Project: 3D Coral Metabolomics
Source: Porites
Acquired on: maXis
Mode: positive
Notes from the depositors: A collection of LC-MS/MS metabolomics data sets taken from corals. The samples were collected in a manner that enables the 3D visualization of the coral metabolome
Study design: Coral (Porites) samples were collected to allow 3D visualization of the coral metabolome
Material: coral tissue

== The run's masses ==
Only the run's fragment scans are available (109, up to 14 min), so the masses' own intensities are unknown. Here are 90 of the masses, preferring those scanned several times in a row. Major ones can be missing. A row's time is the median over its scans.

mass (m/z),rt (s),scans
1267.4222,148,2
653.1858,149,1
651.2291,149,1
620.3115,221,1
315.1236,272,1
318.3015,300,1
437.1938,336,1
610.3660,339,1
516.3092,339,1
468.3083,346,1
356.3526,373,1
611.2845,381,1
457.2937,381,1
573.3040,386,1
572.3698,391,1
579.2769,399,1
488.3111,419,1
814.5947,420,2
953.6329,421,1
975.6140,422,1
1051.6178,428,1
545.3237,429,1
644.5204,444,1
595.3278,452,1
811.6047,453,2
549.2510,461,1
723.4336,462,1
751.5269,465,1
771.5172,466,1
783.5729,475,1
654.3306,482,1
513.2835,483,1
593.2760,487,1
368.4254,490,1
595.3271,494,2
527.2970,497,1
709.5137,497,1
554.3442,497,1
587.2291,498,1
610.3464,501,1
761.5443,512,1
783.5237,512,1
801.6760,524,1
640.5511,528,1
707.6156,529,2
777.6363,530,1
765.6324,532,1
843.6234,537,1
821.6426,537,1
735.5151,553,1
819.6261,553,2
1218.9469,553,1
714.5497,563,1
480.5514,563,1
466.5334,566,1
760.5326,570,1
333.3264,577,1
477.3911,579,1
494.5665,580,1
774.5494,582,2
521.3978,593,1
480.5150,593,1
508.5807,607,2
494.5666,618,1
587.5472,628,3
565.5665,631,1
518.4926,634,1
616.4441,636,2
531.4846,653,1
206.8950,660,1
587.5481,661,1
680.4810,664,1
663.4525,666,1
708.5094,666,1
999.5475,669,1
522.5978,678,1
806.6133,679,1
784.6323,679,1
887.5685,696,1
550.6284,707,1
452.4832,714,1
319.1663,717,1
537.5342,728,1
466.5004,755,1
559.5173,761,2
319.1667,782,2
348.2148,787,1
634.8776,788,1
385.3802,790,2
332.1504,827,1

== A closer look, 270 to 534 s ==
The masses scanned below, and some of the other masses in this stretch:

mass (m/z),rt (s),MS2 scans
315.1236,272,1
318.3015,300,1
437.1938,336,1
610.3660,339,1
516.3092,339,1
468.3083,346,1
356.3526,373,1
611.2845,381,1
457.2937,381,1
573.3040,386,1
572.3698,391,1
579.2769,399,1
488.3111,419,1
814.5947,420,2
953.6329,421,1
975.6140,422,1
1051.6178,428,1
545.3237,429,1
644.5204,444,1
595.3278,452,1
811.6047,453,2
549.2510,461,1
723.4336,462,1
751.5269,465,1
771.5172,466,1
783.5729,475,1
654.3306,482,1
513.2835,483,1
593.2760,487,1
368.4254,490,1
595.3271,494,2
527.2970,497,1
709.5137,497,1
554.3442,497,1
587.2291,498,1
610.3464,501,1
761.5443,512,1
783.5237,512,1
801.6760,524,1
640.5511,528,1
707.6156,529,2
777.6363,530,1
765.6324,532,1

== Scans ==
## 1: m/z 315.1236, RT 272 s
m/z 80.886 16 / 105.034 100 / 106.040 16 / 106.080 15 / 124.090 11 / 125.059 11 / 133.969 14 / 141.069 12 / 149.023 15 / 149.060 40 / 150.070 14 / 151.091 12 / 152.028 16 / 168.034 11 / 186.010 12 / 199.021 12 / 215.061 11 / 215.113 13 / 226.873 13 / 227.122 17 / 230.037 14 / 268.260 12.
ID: C18H19O5+; most likely C18H18O5 as [M+H]+. No structure assigned. Some main peaks are unassigned, so the spectrum may be mixed.

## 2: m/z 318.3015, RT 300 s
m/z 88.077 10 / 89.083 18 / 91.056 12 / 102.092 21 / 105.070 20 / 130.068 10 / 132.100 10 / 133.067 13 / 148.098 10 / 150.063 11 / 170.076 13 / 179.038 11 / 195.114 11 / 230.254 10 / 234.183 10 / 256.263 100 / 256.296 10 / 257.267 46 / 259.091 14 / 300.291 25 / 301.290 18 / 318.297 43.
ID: Tentative composition C18H40NO3+. (p = 0.87).
Annotated peaks:
318.297: C18H40NO3+ precursor
300.291: C18H38NO2+ (loss of H2O)
256.263: C16H34NO+ (loss of C2H6O2)
148.098: C6H14NO3+
105.070: C8H9+
102.092: C5H12NO+
88.077: C4H10NO+

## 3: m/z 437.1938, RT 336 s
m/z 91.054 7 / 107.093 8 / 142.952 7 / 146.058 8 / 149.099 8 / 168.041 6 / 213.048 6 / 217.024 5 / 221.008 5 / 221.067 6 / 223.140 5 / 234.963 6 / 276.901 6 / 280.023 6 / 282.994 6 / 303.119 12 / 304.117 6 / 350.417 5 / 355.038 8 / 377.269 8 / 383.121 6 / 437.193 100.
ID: Tentative composition C24H30NaO6+. Another ion of the same compound would help confirm this.

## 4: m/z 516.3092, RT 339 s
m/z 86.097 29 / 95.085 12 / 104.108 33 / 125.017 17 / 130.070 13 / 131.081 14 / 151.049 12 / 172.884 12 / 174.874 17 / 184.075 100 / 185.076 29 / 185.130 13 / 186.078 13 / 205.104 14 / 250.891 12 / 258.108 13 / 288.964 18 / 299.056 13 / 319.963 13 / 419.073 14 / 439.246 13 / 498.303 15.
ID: lysophosphatidylcholine; LPC 18:4; C26H46NO7P; [M+H]+.
Annotated peaks:
104.108: C5H14NO+
95.085: C7H11+
86.097: C5H12N+

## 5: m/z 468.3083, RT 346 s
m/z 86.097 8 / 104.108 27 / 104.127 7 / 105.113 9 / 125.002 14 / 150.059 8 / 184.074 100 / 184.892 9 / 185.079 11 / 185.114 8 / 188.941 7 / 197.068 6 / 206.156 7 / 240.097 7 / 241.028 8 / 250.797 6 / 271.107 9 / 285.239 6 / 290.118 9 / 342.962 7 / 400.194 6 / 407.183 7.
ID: [M+H]+ of LPC 14:0, C22H46NO7P (rule-based lipid annotation).
Annotated peaks:
104.108: C5H14NO+
86.097: C5H12N+

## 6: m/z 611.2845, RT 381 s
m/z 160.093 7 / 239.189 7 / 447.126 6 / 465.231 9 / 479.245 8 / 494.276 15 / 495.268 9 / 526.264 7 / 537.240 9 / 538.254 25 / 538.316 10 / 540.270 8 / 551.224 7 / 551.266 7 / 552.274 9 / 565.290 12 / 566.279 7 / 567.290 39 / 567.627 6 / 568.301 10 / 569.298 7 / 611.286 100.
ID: Tentative composition C35H39N4O6+. This scan alone may not settle the call.

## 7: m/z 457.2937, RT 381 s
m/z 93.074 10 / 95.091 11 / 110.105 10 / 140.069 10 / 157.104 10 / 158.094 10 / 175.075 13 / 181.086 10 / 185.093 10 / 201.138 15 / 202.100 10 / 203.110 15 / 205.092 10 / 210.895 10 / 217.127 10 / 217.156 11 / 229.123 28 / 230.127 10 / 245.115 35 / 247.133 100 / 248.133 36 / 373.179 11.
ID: Tentative composition C28H41O5+.

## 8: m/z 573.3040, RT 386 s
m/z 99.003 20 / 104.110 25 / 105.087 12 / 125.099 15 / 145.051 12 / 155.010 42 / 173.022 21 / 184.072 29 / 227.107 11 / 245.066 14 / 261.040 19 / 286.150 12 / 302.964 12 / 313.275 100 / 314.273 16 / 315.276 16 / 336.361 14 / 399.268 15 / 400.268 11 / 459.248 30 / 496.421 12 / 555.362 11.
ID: A weak lead: LPI 16:0, C25H49O12P, [M+H]+. (p = 0.58).
Annotated peaks:
459.248: C23H40O7P+
399.268: C22H40O4P+
313.275: C19H37O3+
261.040: C13H9O6+
245.066: C10H13O7+
227.107: C15H15O2+
155.010: C3H8O5P+

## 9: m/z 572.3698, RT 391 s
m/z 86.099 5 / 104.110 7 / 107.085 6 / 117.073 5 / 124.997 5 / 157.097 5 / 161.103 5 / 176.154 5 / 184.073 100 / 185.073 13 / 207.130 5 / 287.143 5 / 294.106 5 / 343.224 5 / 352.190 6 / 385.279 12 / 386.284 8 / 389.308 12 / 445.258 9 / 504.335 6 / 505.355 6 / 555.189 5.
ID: Likely the lipid LPC 22:4 (C30H54NO7P, [M+H]+). (p = 0.73).
Annotated peaks:
386.284: C21H41NO3P+
352.190: C15H31NO6P+
343.224: C15H36O6P+
184.073: C5H15NO4P+
107.085: C8H11+

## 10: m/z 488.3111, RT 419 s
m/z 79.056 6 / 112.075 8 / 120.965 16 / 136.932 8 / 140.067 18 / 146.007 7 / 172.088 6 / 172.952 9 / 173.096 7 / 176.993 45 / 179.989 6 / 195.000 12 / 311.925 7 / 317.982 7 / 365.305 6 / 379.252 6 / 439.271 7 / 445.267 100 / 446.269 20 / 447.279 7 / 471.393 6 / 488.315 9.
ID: A weak lead: LPE O-18:1, C23H48NO6P, [M+Na]+. (p = 0.67).
Annotated peaks:
488.315: C23H48NNaO6P+ precursor
445.267: C21H43NaO6P+ (loss of C2H5N)
365.305: C21H42NaO3+
176.993: C3H7NaO5P+
173.096: C12H13O+
140.067: C5H11NNaO2+
112.075: C6H10NO+
79.056: C6H7+

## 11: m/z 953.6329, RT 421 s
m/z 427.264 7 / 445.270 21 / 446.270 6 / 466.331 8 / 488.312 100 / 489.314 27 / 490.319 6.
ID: Appears at about the same time as scan 10, and together they fit one molecule, C23H48NO6P, as [M+Na]+ there and [2M+Na]+ here. So this ion is probably C46H96N2NaO12P2+.

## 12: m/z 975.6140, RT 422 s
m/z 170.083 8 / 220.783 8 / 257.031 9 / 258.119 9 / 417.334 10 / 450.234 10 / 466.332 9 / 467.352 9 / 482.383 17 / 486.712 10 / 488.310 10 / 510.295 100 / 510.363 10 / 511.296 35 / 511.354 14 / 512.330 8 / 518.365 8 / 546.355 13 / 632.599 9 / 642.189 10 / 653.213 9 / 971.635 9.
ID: Tentative composition C53H87N2O14+. (p = 0.55).
Chance of each structure for C53H83NO14 [M+NH4]+:
001, RAD, COC1CC2CCC(C)C(O)(O2)C(=O)C(=O)N2CCCCC2C(=O)OC(C(C)CC2CCC(OCCO)C(OC)C2)CC(=O)C(C)C=C(C)C(O)C(OC)C(=O)C(C)CC(C)C=CC=CC=C1C (0.10)
none of these (0.90)
Annotated peaks:
632.599: C41H78NO3+
512.330: C38H42N+
510.363: C25H52NO9+
482.383: C28H52NO5+
466.332: C30H44NO3+
450.234: C20H36NO10+
258.119: C8H20NO8+
257.031: C10H9O8+

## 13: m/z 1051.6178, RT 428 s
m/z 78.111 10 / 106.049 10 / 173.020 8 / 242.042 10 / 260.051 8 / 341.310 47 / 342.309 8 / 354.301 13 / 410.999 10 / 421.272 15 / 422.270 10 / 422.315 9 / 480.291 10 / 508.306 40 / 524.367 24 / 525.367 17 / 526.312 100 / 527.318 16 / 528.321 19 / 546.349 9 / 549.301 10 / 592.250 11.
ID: Tentative composition C48H97N2O18P2+. This scan alone may not settle the call. Some main peaks are unassigned, so the spectrum may be mixed.

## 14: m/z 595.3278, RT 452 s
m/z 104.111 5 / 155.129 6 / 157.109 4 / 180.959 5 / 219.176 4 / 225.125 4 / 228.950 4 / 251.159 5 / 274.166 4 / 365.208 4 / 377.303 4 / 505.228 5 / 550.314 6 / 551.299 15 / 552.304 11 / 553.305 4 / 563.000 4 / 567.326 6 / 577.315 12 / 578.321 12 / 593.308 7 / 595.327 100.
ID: Neutral losses: H2O to 577.315. Formula: undetermined. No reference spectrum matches.

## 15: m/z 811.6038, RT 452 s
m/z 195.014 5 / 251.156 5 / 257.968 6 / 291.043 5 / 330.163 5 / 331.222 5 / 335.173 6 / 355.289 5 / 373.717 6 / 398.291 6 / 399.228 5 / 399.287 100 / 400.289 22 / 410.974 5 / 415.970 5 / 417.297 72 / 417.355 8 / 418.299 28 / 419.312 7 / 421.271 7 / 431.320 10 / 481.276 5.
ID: Ion formula C48H84NaO8+; adduct and structure open. This scan alone may not settle the call. (p = 0.96).
Annotated peaks:
481.276: C24H42NaO8+
331.222: C19H32NaO3+
195.014: C5H7O8+

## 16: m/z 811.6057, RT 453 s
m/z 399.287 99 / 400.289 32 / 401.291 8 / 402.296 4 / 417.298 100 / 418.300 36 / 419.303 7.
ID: Ion formula C48H84NaO8+; adduct and structure open. (p = 0.98)

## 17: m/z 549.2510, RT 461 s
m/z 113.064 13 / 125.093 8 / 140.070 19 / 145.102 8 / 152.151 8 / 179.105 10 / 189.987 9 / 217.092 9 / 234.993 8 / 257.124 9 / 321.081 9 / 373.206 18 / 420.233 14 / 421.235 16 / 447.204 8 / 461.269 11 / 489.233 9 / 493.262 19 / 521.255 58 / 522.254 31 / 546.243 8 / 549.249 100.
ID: Neutral losses: CO to 521.255, C2H4O2 to 489.233. By mass alone: 145.102 C11H13+. Formula: undetermined. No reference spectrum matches.

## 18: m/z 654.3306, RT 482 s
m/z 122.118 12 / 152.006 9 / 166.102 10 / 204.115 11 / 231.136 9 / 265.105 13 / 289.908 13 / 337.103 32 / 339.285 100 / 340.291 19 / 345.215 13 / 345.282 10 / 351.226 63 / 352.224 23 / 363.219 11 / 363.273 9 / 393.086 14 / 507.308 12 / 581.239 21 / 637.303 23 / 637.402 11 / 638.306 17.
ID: Neutral losses: NH3 to 637.303. Formula: undetermined. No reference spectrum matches.

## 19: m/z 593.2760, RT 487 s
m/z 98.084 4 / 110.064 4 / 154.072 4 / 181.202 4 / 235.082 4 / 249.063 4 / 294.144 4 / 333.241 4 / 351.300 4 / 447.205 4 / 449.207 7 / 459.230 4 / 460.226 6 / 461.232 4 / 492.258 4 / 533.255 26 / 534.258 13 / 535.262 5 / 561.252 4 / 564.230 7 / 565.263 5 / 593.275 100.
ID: Tentative composition C35H37N4O5+. This scan alone may not settle the call. (p = 0.77).
Annotated peaks:
593.275: C35H37N4O5+ precursor
561.252: C34H33N4O4+ (loss of CH4O)
533.255: C33H33N4O3+ (loss of C2H4O2)
449.207: C26H29N2O5+
294.144: C14H20N3O4+
249.063: C10H9N4O4+
235.082: C10H11N4O3+
154.072: C4H12NO5+

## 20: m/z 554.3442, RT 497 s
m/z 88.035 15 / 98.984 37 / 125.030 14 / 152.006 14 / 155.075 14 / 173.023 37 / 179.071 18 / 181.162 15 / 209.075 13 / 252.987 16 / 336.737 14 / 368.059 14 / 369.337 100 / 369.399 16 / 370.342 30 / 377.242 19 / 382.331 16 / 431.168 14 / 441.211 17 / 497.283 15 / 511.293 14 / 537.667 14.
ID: Likely the lipid LPS 20:0 (C26H52NO9P, [M+H]+).

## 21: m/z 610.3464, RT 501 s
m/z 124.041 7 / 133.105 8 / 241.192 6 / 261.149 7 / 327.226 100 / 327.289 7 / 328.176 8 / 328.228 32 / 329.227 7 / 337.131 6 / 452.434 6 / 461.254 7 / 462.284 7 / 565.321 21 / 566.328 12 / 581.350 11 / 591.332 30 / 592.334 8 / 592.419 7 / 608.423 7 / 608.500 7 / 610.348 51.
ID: Tentative formulas, best first: C34H48N3O7+, score 0.09; C32H49N3NaO7+, score 0.08. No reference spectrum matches.

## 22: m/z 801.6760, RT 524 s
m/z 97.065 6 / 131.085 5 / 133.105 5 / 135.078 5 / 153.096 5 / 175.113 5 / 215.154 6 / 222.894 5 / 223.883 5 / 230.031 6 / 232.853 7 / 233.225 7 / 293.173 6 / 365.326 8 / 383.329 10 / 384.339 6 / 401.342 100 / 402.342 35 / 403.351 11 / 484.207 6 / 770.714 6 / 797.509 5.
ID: Ion formula C54H89O4+; adduct and structure open. (p = 0.95).
Annotated peaks:
401.342: C27H45O2+
383.329: C27H43O+
293.173: C17H25O4+
233.225: C17H29+
175.113: C12H15O+
131.085: C10H11+
97.065: C6H9O+

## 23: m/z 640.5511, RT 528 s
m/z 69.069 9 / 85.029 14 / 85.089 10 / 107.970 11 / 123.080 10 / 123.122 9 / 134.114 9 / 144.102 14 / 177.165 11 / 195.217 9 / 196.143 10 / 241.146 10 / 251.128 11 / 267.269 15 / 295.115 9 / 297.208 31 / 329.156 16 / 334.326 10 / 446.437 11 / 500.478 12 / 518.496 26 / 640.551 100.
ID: Tentative formulas, best first: C38H74NO6+, score 0.72. Under C38H74NO6+: fragments: 518.496 C34H64NO2+, 446.437 C30H56NO+, 297.208 C17H29O4+, 267.269 C18H35O+, 251.128 C14H19O4+, 177.165 C13H21+, 123.080 C8H11O+, 85.029 C4H5O2+, 69.069 C5H9+. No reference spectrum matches.

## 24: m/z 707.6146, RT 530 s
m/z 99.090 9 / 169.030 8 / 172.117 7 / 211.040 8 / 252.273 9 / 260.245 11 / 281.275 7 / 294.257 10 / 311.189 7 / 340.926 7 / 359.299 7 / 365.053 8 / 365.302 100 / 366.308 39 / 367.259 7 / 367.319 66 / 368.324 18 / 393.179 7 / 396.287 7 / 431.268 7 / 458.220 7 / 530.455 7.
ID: Ion formula C44H83O6+; adduct and structure open. This scan alone may not settle the call. (p = 0.91).
Annotated peaks:
367.319: C23H43O3+
365.302: C23H41O3+

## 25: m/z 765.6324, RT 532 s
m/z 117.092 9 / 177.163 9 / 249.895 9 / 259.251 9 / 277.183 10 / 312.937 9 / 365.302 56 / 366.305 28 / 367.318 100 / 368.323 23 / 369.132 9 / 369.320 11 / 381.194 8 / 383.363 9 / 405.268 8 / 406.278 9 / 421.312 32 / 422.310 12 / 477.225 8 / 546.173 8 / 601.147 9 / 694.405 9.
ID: By mass alone: 117.092 C6H13O2+. Formula: undetermined. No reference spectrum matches.

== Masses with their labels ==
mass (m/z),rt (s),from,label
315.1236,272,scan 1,probably C18H18O5 [M+H]+ (the spectrum may be mixed)
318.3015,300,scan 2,tentatively C18H40NO3+
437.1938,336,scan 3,tentatively C24H30NaO6+
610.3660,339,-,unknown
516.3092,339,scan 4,"LPC 18:4, C26H46NO7P [M+H]+"
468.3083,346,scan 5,"LPC 14:0, C22H46NO7P [M+H]+"
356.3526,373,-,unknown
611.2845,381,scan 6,tentatively C35H39N4O6+
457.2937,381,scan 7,tentatively C28H41O5+
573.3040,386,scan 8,"tentatively LPI 16:0, C25H49O12P [M+H]+"
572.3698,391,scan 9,"likely LPC 22:4, C30H54NO7P [M+H]+"
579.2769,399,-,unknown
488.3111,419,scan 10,"tentatively LPE O-18:1, C23H48NO6P [M+Na]+"
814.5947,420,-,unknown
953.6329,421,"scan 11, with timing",probably [2M+Na]+ of the molecule that gives 488.3111 (tentatively LPE O-18:1)
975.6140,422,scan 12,tentatively C53H87N2O14+
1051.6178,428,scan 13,tentatively C48H97N2O18P2+ (the spectrum may be mixed)
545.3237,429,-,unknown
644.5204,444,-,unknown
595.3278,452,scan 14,unknown
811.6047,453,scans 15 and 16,probably C48H84NaO8+
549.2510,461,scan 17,unknown
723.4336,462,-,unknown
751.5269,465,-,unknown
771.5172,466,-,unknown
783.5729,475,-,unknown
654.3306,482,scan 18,unknown
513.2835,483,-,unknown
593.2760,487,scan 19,tentatively C35H37N4O5+
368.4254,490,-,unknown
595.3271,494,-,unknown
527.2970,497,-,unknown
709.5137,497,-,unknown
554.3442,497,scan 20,"likely LPS 20:0, C26H52NO9P [M+H]+"
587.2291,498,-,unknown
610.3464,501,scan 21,unknown
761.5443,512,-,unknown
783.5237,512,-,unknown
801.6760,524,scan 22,C54H89O4+
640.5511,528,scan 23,unknown
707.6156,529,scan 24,probably C44H83O6+
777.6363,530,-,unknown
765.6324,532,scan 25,unknown

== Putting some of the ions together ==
- At 419 s, 2 masses probably come from one molecule, tentatively LPE O-18:1 (C23H48NO6P): 488.3111 [M+Na]+ and 953.6329 [2M+Na]+.